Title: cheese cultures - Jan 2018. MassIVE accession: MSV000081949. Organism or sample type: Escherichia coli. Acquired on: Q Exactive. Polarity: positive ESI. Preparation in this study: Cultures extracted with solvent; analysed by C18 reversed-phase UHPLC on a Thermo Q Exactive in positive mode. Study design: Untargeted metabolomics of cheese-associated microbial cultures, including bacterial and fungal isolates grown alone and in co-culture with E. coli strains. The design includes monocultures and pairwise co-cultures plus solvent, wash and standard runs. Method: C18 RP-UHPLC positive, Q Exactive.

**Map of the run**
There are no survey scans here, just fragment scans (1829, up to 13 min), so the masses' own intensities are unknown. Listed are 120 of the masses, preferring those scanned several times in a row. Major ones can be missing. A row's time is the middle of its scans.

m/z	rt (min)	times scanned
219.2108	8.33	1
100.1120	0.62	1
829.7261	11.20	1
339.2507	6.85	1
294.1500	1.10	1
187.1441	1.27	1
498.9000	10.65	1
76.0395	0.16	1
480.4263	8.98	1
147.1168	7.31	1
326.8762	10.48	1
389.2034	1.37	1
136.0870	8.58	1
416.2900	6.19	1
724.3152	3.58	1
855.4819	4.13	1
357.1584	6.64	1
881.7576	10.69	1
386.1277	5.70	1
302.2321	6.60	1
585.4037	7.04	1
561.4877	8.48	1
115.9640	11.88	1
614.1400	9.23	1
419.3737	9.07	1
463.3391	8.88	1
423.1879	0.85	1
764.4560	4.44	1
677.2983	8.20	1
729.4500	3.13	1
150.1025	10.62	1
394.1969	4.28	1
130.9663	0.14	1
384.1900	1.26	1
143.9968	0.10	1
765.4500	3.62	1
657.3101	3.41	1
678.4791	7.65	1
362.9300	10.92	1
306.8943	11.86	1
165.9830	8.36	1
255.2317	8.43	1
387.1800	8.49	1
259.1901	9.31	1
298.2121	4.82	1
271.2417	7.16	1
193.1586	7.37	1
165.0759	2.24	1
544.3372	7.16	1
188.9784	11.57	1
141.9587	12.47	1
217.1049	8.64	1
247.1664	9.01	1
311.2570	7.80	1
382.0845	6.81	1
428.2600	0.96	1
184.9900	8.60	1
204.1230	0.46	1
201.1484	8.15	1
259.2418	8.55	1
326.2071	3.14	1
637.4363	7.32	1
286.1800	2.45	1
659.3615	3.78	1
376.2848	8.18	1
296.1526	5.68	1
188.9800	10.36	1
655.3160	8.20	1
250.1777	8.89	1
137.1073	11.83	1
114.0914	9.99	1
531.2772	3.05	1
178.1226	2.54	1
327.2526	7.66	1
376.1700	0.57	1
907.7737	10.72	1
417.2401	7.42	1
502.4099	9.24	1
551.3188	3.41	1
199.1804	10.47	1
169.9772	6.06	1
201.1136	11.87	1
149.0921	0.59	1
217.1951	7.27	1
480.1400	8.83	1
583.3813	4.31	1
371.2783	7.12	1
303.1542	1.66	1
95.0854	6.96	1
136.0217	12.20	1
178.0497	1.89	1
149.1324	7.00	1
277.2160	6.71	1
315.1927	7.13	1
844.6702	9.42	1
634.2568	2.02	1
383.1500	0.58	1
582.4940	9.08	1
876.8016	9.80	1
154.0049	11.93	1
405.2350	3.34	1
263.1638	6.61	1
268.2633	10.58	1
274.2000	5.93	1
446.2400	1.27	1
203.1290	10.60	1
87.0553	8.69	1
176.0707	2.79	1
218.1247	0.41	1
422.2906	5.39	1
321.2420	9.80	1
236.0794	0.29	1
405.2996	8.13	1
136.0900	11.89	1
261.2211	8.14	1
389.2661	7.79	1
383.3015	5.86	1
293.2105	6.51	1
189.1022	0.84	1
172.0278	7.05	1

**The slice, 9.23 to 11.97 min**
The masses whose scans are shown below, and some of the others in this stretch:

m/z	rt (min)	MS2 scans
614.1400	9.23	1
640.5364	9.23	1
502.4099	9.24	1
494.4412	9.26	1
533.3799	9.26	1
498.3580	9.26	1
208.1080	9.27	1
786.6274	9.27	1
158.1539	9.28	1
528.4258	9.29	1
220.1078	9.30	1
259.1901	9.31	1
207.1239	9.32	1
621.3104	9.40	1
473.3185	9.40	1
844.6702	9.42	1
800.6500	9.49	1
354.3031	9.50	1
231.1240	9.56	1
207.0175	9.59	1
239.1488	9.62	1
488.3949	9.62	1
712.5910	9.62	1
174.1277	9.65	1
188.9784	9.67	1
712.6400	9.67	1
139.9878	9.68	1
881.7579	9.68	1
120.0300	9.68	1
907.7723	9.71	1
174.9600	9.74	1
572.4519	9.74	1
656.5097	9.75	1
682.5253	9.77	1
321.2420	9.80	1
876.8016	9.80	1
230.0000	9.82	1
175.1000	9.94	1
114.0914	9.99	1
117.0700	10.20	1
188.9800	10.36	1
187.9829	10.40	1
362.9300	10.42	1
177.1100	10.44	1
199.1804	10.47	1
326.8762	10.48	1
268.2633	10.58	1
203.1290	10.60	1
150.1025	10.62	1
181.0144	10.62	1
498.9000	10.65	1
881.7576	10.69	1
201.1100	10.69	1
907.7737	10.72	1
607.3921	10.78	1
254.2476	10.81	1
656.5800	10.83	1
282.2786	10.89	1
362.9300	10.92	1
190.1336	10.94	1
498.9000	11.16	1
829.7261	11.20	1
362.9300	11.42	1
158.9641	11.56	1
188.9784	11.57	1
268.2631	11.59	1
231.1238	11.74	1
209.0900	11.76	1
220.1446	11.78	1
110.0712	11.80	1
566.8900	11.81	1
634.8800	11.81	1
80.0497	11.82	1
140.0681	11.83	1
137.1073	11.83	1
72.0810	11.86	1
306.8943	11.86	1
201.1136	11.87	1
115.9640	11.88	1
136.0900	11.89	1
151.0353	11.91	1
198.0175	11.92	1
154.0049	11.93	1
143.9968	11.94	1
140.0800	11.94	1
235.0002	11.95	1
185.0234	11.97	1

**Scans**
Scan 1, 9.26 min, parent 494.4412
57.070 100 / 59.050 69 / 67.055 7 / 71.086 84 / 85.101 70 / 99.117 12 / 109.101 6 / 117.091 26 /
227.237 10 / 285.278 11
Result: Likely formula C27H56O6 ([M+NH4]+, ion C27H60NO6+). Confidence 0.99. Likely class: Organooxygen compounds.
Ranked candidates for C27H56O6 [M+NH4]+: CCCCCCCCCCCCOCC(C)OCC(C)OCC(C)OCC(C)OCC(C)O (in silico), p=0.19; CCCCCCCCCCCCOC(C)COC(C)COC(C)COC(C)COC(C)CO, p=0.12; not listed, p=0.69
Assigned peaks: 57.070 = C4H9+; 59.050 = C3H7O+; 67.055 = C5H7+; 71.086 = C5H11+; 85.101 = C6H13+; 99.117 = C7H15+; 109.101 = C8H13+; 117.091 = C6H13O2+; 227.237 = C15H31O+

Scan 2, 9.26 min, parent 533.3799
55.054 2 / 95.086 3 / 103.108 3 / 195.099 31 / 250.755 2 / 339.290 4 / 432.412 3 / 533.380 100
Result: Best ion formula, uncertain: C30H54NaO6+.
Assigned peaks: 55.054 = C4H7+; 95.086 = C7H11+; 195.099 = C9H16NaO3+; 339.290 = C21H39O3+ loss of C9H15NaO3; 533.380 = C30H54NaO6+ (precursor)

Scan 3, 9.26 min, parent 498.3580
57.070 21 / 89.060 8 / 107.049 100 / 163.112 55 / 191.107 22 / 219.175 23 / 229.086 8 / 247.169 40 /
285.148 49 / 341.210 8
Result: Ion formula C31H48NO4+; adduct and structure open. Confidence 0.98.
Assigned peaks: 57.070 = C4H9+; 107.049 = C7H7O+; 163.112 = C11H15O+; 191.107 = C12H15O2+; 219.175 = C15H23O+; 229.086 = C14H13O3+; 247.169 = C16H23O2+; 285.148 = C18H21O3+; 341.210 = C22H29O3+ loss of C9H19NO

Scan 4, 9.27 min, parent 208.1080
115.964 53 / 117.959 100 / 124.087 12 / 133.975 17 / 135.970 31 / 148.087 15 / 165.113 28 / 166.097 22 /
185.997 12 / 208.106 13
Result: Ion formula C10H14N3O2+; adduct and structure open. Another ion of the same compound would help confirm this. Much of the strong signal is not assigned to this ion.

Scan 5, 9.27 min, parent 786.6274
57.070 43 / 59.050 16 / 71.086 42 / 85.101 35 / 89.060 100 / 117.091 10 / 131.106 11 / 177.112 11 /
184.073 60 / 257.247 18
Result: Fragments with one fitting formula: 117.091 C6H13O2+, 89.060 C4H9O2+, 85.101 C6H13+, 71.086 C5H11+, 59.050 C3H7O+, 57.070 C4H9+. Possible markers: 89.060 (polyethylene glycol unit). No confident formula. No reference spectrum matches.

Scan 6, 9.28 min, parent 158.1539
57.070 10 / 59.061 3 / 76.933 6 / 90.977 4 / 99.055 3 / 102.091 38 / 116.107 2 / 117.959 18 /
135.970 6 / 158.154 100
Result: Likely formula C9H19NO ([M+H]+, ion C9H20NO+). Confidence 0.83.
Ranked candidates for C9H19NO [M+H]+: N-(2-methylpropyl)pentanamide, CCCCC(=O)NCC(C)C, p=0.04; 3-methyl-N-(2-methylpropyl)butanamide, CC(C)CNC(=O)CC(C)C, p=0.03; N,N-dibutylformamide, CCCCN(C=O)CCCC, p=0.03; not listed, p=0.90
Assigned peaks: 57.070 = C4H9+ loss of C5H11NO; 102.091 = C5H12NO+ loss of C4H8; 116.107 = C6H14NO+ loss of C3H6; 158.154 = C9H20NO+ (precursor)

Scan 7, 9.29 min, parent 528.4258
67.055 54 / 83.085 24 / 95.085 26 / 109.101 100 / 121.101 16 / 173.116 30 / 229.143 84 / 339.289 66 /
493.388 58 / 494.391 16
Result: Ion formula C30H58NO6+; adduct and structure open. Confidence 1.00. Likely class: Glycerolipids.
Assigned peaks: 67.055 = C5H7+; 83.085 = C6H11+; 95.085 = C7H11+; 109.101 = C8H13+; 121.101 = C9H13+; 173.116 = C9H17O3+; 229.143 = C12H21O4+; 339.289 = C21H39O3+ loss of C9H19NO3; 493.388 = C30H53O5+ loss of H2O + NH3

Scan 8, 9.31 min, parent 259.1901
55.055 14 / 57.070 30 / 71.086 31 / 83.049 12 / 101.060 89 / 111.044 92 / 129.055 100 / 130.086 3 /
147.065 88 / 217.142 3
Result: Likely Mono(2-ethylhexyl) adipate, CCCCC(CC)COC(=O)CCCCC(=O)O or a close isomer (C14H26O4, [M+H]+). Confidence 0.83.
Ranked candidates for C14H26O4 [M+H]+: Mono(2-ethylhexyl) adipate, CCCCC(CC)COC(=O)CCCCC(=O)O, p=0.40; Diisobutyl adipate, CC(C)COC(=O)CCCCC(=O)OCC(C)C, p=0.04; not listed, p=0.56
Assigned peaks: 55.055 = C4H7+; 57.070 = C4H9+; 71.086 = C5H11+ loss of C9H16O4; 83.049 = C5H7O+ loss of C9H20O3; 101.060 = C5H9O2+ loss of C9H18O2; 111.044 = C6H7O2+; 129.055 = C6H9O3+ loss of C8H18O; 147.065 = C6H11O4+ loss of C8H16

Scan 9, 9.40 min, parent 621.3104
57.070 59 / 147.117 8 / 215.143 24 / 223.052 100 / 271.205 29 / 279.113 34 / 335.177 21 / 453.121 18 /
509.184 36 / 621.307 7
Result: Likely formula C33H50O7P2 ([M+H]+, ion C33H51O7P2+). Confidence 0.94.
Assigned peaks: 57.070 = C4H9+; 147.117 = C11H15+; 215.143 = C15H19O+; 223.052 = C11H12O3P+; 271.205 = C19H27O+; 335.177 = C19H28O3P+; 509.184 = C25H35O7P2+ loss of C8H16; 621.307 = C33H51O7P2+ (precursor)

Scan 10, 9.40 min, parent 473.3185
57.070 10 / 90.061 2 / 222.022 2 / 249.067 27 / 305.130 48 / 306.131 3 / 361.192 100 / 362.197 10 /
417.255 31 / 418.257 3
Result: Likely formula C29H45O3P ([M+H]+, ion C29H46O3P+). Confidence 0.94.
Ranked candidates for C29H45O3P [M+H]+: CC(C)(C)c1ccc(OP(C)(=O)Oc2ccc(C(C)(C)C)cc2C(C)(C)C)c(C(C)(C)C)c1, p=0.25; bis(2,4-ditert-butylphenyl) methyl phosphite, COP(Oc1ccc(C(C)(C)C)cc1C(C)(C)C)Oc1ccc(C(C)(C)C)cc1C(C)(C)C, p=0.14; Cc1cc(C(C)(C)C)c(OP(O)Oc2ccc(C(C)(C)C)cc2C(C)(C)C)c(C(C)(C)C)c1, p=0.11; not listed, p=0.50
Assigned peaks: 57.070 = C4H9+; 249.067 = C13H14O3P+; 305.130 = C17H22O3P+ loss of C12H24; 361.192 = C21H30O3P+ loss of C8H16; 417.255 = C25H38O3P+ loss of C4H8

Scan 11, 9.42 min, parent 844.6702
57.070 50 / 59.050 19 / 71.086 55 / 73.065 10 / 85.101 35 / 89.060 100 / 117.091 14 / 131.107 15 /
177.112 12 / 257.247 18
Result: Likely formula C44H90O13 ([M+NH4]+, ion C44H94NO13+). Confidence 0.91. Likely class: Organooxygen compounds.
Ranked candidates for C44H90O13 [M+NH4]+: CCCCCCCCCCCCOCCOCCOCCOCCOCCOCCOCCOCCOCCOCCOCCOCCOCCCCCCCC, p=0.05; CCCCCCCCCCCCCCOCC(C)OCC(C)OCC(C)OCC(C)OCC(C)OCC(C)OCCOCCOCCOCCOCCOCCO, p=0.05; not listed, p=0.90
Assigned peaks: 57.070 = C4H9+; 59.050 = C3H7O+; 71.086 = C5H11+; 73.065 = C4H9O+; 85.101 = C6H13+; 117.091 = C6H13O2+; 131.107 = C7H15O2+; 257.247 = C16H33O2+

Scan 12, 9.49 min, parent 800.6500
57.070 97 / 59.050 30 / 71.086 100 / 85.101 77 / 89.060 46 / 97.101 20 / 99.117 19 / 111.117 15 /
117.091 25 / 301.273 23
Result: Likely formula C42H86O12 ([M+NH4]+, ion C42H90NO12+). Confidence 0.93.
Assigned peaks: 57.070 = C4H9+; 59.050 = C3H7O+; 71.086 = C5H11+; 85.101 = C6H13+; 97.101 = C7H13+; 99.117 = C7H15+; 111.117 = C8H15+; 117.091 = C6H13O2+; 301.273 = C18H37O3+

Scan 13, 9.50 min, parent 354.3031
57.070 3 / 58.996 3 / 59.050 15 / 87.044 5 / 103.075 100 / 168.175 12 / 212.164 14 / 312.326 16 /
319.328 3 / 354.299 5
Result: Fragments with one fitting formula: 103.075 C5H11O2+, 59.050 C3H7O+. No confident formula. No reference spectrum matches.

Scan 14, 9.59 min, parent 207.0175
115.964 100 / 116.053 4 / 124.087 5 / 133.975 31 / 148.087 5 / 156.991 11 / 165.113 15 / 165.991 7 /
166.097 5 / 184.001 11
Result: No confident formula. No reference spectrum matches.

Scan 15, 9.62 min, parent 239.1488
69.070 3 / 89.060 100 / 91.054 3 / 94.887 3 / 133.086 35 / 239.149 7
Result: Tentatively pentaethylene glycol, OCCOCCOCCOCCOCCO (C10H22O6, [M+H]+). Confidence 0.65.
Ranked candidates for C10H22O6 [M+H]+: pentaethylene glycol, OCCOCCOCCOCCOCCO, p=0.65; not listed, p=0.35
Assigned peaks: 89.060 = C4H9O2+ loss of C6H14O4; 133.086 = C6H13O3+ loss of C4H10O3; 239.149 = C10H23O6+ (precursor)

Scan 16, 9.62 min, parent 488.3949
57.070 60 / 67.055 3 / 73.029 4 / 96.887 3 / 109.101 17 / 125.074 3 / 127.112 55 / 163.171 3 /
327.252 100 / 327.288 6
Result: Best ion formula, uncertain: C27H54NO6+.
Assigned peaks: 57.070 = C4H9+; 73.029 = C3H5O2+; 109.101 = C8H13+; 127.112 = C8H15O+; 327.252 = C19H35O4+ loss of C8H19NO2; 327.288 = C20H39O3+ loss of C7H15NO3

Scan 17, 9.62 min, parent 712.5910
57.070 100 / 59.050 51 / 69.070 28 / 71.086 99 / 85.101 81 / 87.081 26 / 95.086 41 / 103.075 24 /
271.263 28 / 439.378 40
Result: Best ion formula, uncertain: C38H82NO10+. Confidence 0.52.
Ranked candidates for C38H78O10 [M+NH4]+: CCCCCCCCCCCCCCOCC(C)OCC(C)OCC(C)OCC(C)OCC(C)OCC(C)OCCOCCOCCO, p=0.11; CCCCCCCCCCCOCC(C)OCC(C)OCC(C)OCC(C)OCC(C)OCC(C)OCC(C)OCC(C)OCC(C)O (in silico), p=0.04; not listed, p=0.85
Assigned peaks: 57.070 = C4H9+; 59.050 = C3H7O+; 69.070 = C5H9+; 71.086 = C5H11+; 85.101 = C6H13+; 87.081 = C5H11O+; 95.086 = C7H11+; 103.075 = C5H11O2+; 271.263 = C17H35O2+

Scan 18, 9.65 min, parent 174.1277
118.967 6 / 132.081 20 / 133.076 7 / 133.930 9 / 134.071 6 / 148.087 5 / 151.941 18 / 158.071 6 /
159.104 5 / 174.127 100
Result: Tentatively 2,2,4-Trimethyl-1,2-dihydroquinoline, CC1=CC(C)(C)Nc2ccccc21 (C12H15N, [M+H]+).

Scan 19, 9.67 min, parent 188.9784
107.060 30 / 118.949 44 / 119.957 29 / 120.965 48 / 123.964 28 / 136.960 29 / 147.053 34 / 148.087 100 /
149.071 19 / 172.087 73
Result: Likely inorganic or metal-containing ion. This scan alone may not settle the call. Confidence 0.78.

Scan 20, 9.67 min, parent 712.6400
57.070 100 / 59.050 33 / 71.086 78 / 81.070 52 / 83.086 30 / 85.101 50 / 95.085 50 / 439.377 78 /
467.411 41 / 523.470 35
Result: Fragments with one fitting formula: 95.085 C7H11+, 85.101 C6H13+, 83.086 C6H11+, 81.070 C6H9+, 71.086 C5H11+, 59.050 C3H7O+, 57.070 C4H9+. No confident formula. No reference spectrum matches.

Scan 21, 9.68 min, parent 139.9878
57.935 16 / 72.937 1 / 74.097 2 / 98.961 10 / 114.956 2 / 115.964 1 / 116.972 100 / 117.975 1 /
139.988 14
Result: Likely inorganic or metal-containing ion. Confidence 0.80.

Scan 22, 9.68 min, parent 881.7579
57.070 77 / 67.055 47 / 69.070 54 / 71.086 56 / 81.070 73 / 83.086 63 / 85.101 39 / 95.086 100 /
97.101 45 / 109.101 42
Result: Likely formula C55H102O6 ([M+Na]+, ion C55H102NaO6+). Confidence 0.88. Likely class: Glycerolipids.
Assigned peaks: 57.070 = C4H9+; 67.055 = C5H7+; 69.070 = C5H9+; 71.086 = C5H11+; 81.070 = C6H9+; 83.086 = C6H11+; 85.101 = C6H13+; 95.086 = C7H11+; 97.101 = C7H13+; 109.101 = C8H13+

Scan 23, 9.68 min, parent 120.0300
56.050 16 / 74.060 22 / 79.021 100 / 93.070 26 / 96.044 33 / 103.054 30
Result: No confident formula. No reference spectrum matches.

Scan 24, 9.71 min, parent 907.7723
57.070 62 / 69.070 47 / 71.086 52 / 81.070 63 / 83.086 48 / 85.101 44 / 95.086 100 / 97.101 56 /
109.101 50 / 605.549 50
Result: Best ion formula, uncertain: C57H104NaO6+.
Assigned peaks: 57.070 = C4H9+; 69.070 = C5H9+; 71.086 = C5H11+; 81.070 = C6H9+; 83.086 = C6H11+; 85.101 = C6H13+; 95.086 = C7H11+; 97.101 = C7H13+; 109.101 = C8H13+

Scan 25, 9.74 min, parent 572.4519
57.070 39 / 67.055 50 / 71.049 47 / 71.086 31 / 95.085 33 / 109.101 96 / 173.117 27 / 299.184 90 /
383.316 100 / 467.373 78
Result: Best ion formula, uncertain: C32H62NO7+.
Assigned peaks: 57.070 = C4H9+; 67.055 = C5H7+; 71.049 = C4H7O+; 71.086 = C5H11+; 95.085 = C7H11+; 109.101 = C8H13+; 173.117 = C9H17O3+; 299.184 = C16H27O5+; 383.316 = C23H43O4+ loss of C9H19NO3; 467.373 = C28H51O5+ loss of C4H11NO2

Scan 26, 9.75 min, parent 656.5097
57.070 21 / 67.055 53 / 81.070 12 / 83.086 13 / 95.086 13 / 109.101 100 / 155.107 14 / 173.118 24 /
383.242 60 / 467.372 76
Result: Likely formula C37H66O8 ([M+NH4]+, ion C37H70NO8+). Confidence 0.93. Likely class: Glycerolipids.
Assigned peaks: 57.070 = C4H9+; 67.055 = C5H7+; 81.070 = C6H9+; 83.086 = C6H11+; 95.086 = C7H11+; 109.101 = C8H13+; 155.107 = C9H15O2+; 173.118 = C9H17O3+; 383.242 = C21H35O6+; 467.372 = C28H51O5+ loss of C9H19NO3

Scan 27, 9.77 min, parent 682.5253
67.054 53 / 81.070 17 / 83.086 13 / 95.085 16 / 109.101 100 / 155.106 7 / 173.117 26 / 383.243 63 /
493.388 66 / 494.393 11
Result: Best ion formula, uncertain: C39H72NO8+.
Assigned peaks: 67.054 = C5H7+; 81.070 = C6H9+; 83.086 = C6H11+; 95.085 = C7H11+; 109.101 = C8H13+; 155.106 = C9H15O2+; 173.117 = C9H17O3+; 383.243 = C21H35O6+; 493.388 = C30H53O5+ loss of C9H19NO3

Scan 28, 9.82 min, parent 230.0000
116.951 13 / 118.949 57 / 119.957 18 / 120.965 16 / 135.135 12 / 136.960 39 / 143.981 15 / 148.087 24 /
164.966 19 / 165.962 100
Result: Likely inorganic or metal-containing ion. Confidence 0.80.

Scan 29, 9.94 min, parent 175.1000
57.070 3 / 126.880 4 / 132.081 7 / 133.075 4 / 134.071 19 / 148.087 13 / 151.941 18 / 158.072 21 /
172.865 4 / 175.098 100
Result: Fragments with one fitting formula: 132.081 C9H10N+, 57.070 C4H9+. No confident formula. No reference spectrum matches.

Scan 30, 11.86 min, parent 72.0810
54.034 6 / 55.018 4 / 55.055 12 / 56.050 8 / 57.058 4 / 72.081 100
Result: Likely formula C4H9N ([M+H]+, ion C4H10N+). Confidence 0.91.
Ranked candidates for C4H9N [M+H]+: Pyrrolidine, C1CCNC1, p=0.35; 3-Buten-1-amine, C=CCCN, p=0.08; cyclopropyl(methanidyl)azanium, [CH2-][NH2+]C1CC1, p=0.03; not listed, p=0.54
Assigned peaks: 55.055 = C4H7+ loss of NH3; 56.050 = C3H6N+ loss of CH4; 72.081 = C4H10N+ (precursor)

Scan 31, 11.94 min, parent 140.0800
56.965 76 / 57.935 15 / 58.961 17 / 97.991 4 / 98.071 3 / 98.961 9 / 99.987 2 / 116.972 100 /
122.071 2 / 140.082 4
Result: Likely formula C6H9N3O ([M+H]+, ion C6H10N3O+). Much of the strong signal is not assigned to this ion.

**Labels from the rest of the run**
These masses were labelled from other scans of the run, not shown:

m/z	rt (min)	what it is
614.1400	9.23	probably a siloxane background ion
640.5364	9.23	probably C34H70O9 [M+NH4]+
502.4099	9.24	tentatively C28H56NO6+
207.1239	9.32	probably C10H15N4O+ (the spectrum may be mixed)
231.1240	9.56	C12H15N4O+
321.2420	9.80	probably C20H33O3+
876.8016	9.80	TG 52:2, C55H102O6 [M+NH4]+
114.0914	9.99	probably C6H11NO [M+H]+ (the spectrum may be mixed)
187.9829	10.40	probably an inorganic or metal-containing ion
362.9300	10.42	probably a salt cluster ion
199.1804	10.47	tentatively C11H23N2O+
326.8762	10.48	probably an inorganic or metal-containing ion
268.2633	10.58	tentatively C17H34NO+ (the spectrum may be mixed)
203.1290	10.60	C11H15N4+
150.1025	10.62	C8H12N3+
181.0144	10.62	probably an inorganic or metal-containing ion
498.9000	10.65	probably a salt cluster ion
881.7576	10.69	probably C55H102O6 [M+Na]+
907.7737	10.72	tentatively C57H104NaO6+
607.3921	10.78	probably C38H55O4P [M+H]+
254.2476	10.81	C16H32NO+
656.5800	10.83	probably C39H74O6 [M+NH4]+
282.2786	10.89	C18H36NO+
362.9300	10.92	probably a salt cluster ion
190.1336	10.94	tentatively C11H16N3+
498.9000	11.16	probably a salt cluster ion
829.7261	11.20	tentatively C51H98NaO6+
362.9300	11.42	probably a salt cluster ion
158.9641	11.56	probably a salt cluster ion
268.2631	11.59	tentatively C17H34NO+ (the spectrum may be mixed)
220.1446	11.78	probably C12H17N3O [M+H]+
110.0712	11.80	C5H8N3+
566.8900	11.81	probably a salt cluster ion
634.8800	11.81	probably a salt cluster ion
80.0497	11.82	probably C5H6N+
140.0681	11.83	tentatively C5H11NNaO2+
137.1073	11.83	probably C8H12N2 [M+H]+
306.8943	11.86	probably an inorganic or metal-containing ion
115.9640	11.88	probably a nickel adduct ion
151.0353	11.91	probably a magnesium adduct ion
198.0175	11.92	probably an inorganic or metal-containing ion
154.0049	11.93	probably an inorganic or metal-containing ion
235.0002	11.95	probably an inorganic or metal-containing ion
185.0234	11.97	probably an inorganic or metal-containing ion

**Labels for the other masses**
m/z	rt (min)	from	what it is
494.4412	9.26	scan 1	probably C27H56O6 [M+NH4]+
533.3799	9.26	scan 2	tentatively C30H54NaO6+
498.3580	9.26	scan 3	C31H48NO4+
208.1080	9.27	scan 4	probably C10H14N3O2+ (the spectrum may be mixed)
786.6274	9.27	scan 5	unknown
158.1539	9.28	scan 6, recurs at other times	probably C9H19NO [M+H]+ (perhaps background, or a peak's tail)
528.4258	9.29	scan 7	C30H58NO6+
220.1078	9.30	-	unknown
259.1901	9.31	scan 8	likely Mono(2-ethylhexyl) adipate or an isomer, C14H26O4 [M+H]+, usually a lab contaminant
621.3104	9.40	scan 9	probably C33H50O7P2 [M+H]+
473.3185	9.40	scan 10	probably C29H45O3P [M+H]+
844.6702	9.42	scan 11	probably C44H90O13 [M+NH4]+
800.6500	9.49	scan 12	probably C42H86O12 [M+NH4]+
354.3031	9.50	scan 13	unknown
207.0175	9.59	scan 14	unknown
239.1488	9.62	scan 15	tentatively pentaethylene glycol, C10H22O6 [M+H]+, usually a lab contaminant
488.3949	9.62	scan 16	tentatively C27H54NO6+
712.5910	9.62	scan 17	tentatively C38H82NO10+
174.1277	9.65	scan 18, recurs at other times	tentatively 2,2,4-Trimethyl-1,2-dihydroquinoline, C12H15N [M+H]+, usually a lab contaminant (perhaps background, or a peak's tail)
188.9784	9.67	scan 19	probably an inorganic or metal-containing ion
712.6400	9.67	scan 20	unknown
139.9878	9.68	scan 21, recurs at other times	probably an inorganic or metal-containing ion (perhaps background, or a peak's tail)
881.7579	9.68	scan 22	probably C55H102O6 [M+Na]+
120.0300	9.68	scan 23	unknown
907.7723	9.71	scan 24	tentatively C57H104NaO6+
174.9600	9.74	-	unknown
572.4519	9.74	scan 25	tentatively C32H62NO7+
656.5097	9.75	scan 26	probably C37H66O8 [M+NH4]+
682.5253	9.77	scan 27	tentatively C39H72NO8+
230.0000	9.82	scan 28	probably an inorganic or metal-containing ion
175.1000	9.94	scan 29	unknown
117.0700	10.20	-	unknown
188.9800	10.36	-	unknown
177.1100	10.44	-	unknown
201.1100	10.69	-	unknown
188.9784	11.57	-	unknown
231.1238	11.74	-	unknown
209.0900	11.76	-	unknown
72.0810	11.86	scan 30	probably C4H9N [M+H]+
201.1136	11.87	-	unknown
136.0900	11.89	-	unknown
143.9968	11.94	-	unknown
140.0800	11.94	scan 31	probably C6H9N3O [M+H]+ (the spectrum may be mixed)